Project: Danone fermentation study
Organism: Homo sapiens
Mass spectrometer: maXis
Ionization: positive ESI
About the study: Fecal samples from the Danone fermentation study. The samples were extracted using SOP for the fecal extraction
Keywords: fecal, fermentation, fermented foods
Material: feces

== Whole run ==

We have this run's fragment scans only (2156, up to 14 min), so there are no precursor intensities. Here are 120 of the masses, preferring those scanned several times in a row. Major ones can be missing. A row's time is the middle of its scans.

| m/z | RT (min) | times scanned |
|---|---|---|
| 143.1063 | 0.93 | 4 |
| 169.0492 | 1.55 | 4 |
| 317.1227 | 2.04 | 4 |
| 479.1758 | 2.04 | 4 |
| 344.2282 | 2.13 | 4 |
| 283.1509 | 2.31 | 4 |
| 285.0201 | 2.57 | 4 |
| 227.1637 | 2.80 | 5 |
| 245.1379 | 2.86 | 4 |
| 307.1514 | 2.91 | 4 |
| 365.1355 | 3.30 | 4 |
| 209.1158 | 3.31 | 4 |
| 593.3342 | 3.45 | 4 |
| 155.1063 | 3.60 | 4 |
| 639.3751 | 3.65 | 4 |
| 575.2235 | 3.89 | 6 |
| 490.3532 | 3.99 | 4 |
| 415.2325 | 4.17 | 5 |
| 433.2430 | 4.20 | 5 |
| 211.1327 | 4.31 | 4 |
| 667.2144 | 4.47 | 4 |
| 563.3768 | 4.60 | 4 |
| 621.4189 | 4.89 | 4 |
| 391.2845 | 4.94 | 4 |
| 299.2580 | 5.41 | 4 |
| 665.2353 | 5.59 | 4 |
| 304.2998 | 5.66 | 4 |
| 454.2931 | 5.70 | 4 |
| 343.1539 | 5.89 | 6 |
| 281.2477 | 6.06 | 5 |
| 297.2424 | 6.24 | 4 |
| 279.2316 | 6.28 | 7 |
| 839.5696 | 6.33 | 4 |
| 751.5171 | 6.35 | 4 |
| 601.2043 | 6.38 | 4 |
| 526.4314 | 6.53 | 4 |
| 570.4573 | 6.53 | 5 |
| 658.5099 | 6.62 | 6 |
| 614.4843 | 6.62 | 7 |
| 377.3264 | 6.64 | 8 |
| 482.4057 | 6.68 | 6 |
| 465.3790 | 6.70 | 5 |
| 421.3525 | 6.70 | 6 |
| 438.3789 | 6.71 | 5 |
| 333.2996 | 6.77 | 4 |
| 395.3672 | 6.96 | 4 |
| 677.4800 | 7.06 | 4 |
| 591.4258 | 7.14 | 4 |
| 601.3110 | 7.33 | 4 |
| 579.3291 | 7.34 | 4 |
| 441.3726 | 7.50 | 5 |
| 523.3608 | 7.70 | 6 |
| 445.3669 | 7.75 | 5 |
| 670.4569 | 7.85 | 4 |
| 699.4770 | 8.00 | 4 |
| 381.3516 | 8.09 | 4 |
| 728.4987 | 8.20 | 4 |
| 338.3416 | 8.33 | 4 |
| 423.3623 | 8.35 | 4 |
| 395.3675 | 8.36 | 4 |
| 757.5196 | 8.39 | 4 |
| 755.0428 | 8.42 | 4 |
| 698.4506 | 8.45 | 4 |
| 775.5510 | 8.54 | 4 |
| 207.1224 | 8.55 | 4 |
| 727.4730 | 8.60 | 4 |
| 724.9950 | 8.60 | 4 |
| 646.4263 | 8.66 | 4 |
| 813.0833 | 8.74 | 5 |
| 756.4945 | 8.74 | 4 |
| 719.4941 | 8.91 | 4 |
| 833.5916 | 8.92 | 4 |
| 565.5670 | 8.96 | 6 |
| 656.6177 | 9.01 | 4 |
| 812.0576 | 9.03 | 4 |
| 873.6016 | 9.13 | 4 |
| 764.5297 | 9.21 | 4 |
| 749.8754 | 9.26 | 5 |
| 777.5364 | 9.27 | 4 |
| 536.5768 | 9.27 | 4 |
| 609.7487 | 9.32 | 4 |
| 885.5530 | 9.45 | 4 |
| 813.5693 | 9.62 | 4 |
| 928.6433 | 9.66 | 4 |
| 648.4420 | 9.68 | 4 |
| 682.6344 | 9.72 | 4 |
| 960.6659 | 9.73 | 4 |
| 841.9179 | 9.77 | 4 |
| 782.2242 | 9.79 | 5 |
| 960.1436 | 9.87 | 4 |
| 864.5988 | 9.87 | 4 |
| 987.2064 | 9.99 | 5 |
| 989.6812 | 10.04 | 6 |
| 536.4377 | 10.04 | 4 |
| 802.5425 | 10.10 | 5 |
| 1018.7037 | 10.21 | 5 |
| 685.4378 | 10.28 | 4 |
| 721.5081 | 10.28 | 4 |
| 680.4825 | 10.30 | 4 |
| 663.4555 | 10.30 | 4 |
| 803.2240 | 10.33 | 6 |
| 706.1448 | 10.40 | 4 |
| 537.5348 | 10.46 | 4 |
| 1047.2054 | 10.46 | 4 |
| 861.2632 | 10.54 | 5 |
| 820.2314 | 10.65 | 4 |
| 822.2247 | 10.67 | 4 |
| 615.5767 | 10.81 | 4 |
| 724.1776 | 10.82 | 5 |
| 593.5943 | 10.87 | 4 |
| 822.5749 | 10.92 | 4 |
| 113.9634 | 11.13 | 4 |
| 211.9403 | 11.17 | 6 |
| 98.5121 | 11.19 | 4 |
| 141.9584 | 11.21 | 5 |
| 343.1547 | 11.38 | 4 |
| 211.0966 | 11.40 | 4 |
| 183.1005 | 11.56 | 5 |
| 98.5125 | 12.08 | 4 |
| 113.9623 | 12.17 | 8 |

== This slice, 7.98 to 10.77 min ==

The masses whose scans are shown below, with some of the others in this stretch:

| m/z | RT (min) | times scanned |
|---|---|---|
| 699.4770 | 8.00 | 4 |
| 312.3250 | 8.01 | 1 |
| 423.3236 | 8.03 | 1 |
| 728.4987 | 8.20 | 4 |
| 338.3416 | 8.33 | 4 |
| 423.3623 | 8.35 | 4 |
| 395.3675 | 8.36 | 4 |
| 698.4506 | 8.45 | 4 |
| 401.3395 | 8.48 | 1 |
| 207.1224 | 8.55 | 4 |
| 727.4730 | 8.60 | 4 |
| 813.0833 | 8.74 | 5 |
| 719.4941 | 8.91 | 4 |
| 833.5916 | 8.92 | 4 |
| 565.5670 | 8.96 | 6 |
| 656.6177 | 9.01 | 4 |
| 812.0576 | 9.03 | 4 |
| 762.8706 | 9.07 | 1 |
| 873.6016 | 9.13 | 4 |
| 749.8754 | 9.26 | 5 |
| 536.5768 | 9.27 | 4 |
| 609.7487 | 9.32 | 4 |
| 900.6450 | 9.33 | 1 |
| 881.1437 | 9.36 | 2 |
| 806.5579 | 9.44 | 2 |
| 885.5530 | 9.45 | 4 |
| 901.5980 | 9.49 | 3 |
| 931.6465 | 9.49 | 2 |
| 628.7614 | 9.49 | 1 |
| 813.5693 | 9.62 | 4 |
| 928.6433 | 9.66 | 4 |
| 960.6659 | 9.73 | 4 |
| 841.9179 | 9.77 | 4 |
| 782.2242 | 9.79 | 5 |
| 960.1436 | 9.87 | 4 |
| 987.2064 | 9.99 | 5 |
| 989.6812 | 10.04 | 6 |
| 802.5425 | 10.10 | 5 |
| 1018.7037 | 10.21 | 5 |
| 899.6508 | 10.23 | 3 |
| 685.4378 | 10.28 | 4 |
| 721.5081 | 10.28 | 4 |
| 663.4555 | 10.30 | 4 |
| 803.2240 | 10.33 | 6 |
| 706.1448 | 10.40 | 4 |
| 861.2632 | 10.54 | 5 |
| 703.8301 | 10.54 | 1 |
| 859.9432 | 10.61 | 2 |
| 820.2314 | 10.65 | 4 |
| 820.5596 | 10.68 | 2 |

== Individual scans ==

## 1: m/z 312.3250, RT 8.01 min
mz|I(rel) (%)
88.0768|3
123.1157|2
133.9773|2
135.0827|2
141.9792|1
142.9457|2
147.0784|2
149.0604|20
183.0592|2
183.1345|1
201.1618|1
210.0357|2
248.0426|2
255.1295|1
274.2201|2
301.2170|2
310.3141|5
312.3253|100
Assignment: Composition C20H42NO+; not identified further. A better scan would help confirm this.

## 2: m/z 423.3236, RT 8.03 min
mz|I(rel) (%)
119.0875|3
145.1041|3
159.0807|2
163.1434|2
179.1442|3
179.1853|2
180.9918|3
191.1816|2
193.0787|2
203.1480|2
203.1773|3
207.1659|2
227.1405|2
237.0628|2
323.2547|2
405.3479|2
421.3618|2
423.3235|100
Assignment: Composition C27H44NaO2+; not identified further. This ion alone may not settle the call.

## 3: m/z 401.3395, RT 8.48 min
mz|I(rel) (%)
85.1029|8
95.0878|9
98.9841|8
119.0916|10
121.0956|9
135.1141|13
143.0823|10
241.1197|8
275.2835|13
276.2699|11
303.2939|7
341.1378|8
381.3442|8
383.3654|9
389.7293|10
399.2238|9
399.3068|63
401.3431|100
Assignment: Composition C27H45O2+; not identified further. A better scan would help confirm this.

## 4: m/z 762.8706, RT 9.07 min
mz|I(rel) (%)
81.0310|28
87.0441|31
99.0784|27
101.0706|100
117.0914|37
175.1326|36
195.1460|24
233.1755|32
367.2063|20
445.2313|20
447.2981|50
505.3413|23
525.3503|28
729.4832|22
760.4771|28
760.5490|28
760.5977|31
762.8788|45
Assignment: By mass alone: 117.0914 C6H13O2+, 101.0706 C4H9N2O+, 87.0441 C4H7O2+.

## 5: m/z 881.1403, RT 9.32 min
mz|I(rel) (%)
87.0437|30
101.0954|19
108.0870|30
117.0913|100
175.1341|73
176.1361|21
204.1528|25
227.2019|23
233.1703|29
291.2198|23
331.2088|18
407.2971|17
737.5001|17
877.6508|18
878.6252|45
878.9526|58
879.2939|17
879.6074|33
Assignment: By mass alone: 117.0913 C6H13O2+, 87.0437 C4H7O2+.

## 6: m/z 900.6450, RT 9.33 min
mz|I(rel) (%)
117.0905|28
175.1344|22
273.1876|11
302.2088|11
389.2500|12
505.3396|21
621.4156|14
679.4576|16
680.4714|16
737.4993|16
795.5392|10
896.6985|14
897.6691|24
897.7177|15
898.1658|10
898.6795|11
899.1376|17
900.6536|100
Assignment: Not annotated.

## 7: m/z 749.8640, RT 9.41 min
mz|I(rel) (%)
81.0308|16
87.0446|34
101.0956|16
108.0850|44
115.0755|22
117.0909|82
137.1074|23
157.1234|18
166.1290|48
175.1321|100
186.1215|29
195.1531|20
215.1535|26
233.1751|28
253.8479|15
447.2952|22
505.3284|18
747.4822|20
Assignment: By mass alone: 137.1074 C8H13N2+, 115.0755 C6H11O2+, 87.0446 C4H7O2+.

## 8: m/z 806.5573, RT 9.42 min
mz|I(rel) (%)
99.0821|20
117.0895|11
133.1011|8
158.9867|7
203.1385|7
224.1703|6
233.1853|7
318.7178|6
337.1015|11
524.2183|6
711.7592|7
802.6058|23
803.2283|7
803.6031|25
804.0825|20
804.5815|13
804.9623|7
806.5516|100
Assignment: By mass alone: 133.1011 C10H13+.

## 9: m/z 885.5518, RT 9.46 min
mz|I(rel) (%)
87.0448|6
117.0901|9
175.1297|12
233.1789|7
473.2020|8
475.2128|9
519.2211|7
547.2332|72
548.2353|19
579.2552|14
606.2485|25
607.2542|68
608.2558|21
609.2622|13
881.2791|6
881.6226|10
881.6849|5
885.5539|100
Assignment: Likely formula C55H72N4O6 ([M+H]+, ion C55H73N4O6+). (p = 0.84). Class: Tetrapyrroles and derivatives.
Assigned peaks: 87.0448: C4H7O2+ | 117.0901: C6H13O2+ | 473.2020: C35H25N2+ | 519.2211: C28H31N4O6+ | 547.2332: C33H31N4O4+ | 606.2485: C35H34N4O6+• | 607.2542: C35H35N4O6+ | 885.5539: C55H73N4O6+ precursor

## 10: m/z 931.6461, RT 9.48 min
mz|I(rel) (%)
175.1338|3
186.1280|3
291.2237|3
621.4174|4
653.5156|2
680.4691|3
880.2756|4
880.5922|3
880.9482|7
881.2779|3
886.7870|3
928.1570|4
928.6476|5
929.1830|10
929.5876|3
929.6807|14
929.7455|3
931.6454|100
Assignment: No confident match or formula.

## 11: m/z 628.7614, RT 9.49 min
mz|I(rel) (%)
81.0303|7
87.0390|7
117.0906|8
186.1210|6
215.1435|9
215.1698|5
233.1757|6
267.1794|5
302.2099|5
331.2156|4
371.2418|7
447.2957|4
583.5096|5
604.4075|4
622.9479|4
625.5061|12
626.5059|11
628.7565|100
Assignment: Likely inorganic or metal-containing ion. A better scan would help confirm this. (p = 0.78)

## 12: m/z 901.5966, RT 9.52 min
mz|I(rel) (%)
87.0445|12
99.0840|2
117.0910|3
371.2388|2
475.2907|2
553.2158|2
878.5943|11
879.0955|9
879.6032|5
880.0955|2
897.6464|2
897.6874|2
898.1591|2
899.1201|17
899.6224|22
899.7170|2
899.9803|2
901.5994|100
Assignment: By mass alone: 117.0910 C6H13O2+, 87.0445 C4H7O2+.

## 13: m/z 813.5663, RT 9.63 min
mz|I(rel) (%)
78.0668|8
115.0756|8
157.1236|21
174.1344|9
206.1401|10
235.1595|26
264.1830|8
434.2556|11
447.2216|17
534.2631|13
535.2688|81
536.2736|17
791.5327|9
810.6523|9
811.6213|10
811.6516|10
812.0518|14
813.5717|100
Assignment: By mass alone: 174.1344 C6H16N5O+, 115.0756 C6H11O2+.

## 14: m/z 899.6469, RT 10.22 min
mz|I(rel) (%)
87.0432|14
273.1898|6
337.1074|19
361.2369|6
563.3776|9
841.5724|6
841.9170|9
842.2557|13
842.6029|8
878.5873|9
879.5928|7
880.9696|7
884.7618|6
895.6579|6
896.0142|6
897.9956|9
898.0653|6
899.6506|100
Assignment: By mass alone: 87.0432 C4H7O2+.

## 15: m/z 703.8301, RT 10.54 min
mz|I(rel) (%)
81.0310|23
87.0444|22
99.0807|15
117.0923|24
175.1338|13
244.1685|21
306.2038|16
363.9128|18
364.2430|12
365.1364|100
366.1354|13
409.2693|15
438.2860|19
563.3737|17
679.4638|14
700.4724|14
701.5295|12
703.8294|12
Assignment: By mass alone: 99.0807 C6H11O+, 87.0444 C4H7O2+.

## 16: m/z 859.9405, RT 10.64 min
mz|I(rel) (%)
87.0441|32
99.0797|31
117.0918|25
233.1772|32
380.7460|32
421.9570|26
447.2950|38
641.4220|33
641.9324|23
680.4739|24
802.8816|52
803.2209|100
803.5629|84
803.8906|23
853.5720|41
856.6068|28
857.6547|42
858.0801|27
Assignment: By mass alone: 117.0918 C6H13O2+, 87.0441 C4H7O2+.

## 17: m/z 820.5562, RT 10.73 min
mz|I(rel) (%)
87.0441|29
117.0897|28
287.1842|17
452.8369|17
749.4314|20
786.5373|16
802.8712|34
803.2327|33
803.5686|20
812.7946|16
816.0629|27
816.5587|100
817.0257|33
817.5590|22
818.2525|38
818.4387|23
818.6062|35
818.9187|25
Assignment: By mass alone: 87.0441 C4H7O2+.

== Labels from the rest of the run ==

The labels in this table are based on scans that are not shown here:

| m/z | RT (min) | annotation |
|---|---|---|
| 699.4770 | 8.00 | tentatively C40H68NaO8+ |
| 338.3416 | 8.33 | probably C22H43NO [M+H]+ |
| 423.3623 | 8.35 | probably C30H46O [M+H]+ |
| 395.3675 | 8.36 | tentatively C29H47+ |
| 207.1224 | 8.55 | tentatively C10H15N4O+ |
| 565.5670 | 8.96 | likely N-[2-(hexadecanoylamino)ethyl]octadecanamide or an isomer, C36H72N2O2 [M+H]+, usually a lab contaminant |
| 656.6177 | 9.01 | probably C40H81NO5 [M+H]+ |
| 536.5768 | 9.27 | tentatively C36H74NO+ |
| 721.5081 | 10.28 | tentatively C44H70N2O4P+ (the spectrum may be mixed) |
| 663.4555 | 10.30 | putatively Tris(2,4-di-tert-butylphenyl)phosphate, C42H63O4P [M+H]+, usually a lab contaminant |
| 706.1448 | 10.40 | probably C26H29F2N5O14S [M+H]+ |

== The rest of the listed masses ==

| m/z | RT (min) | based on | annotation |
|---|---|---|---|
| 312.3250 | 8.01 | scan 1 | probably C20H42NO+ |
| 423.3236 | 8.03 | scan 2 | probably C27H44NaO2+ |
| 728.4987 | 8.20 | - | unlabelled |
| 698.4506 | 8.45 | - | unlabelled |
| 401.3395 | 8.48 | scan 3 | probably C27H45O2+ |
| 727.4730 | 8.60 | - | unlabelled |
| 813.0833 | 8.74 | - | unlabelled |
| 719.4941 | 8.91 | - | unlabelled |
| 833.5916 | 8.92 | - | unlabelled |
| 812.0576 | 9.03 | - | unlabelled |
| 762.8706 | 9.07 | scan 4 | unlabelled |
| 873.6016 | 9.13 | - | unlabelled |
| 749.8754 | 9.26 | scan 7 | unlabelled |
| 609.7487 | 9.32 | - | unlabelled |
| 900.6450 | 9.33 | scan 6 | unlabelled |
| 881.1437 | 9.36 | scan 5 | unlabelled |
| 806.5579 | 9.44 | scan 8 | unlabelled |
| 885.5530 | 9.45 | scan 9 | probably C55H72N4O6 [M+H]+ |
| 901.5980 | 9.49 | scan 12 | unlabelled |
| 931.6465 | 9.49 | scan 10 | unlabelled |
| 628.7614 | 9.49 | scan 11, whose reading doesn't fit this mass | unlabelled |
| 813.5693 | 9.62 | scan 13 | unlabelled |
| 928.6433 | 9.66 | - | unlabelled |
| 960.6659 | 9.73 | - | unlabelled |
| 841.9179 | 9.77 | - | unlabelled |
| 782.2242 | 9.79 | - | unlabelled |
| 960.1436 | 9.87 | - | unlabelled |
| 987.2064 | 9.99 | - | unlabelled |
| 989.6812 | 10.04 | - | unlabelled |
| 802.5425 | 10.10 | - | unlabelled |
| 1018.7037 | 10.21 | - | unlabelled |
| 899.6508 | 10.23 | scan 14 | unlabelled |
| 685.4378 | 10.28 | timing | probably [M+Na]+ of the molecule that gives 663.4555 (putatively Tris(2,4-di-tert-butylphenyl)phosphate), usually a lab contaminant |
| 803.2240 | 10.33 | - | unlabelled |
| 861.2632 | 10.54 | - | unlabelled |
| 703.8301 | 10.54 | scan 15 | unlabelled |
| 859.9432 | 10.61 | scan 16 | unlabelled |
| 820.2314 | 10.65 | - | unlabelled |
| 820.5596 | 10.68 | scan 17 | unlabelled |

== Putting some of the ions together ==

- At 10.30 min, 2 masses probably come from one molecule, putatively Tris(2,4-di-tert-butylphenyl)phosphate (C42H63O4P), usually a lab contaminant: 663.4555 [M+H]+ and 685.4378 [M+Na]+.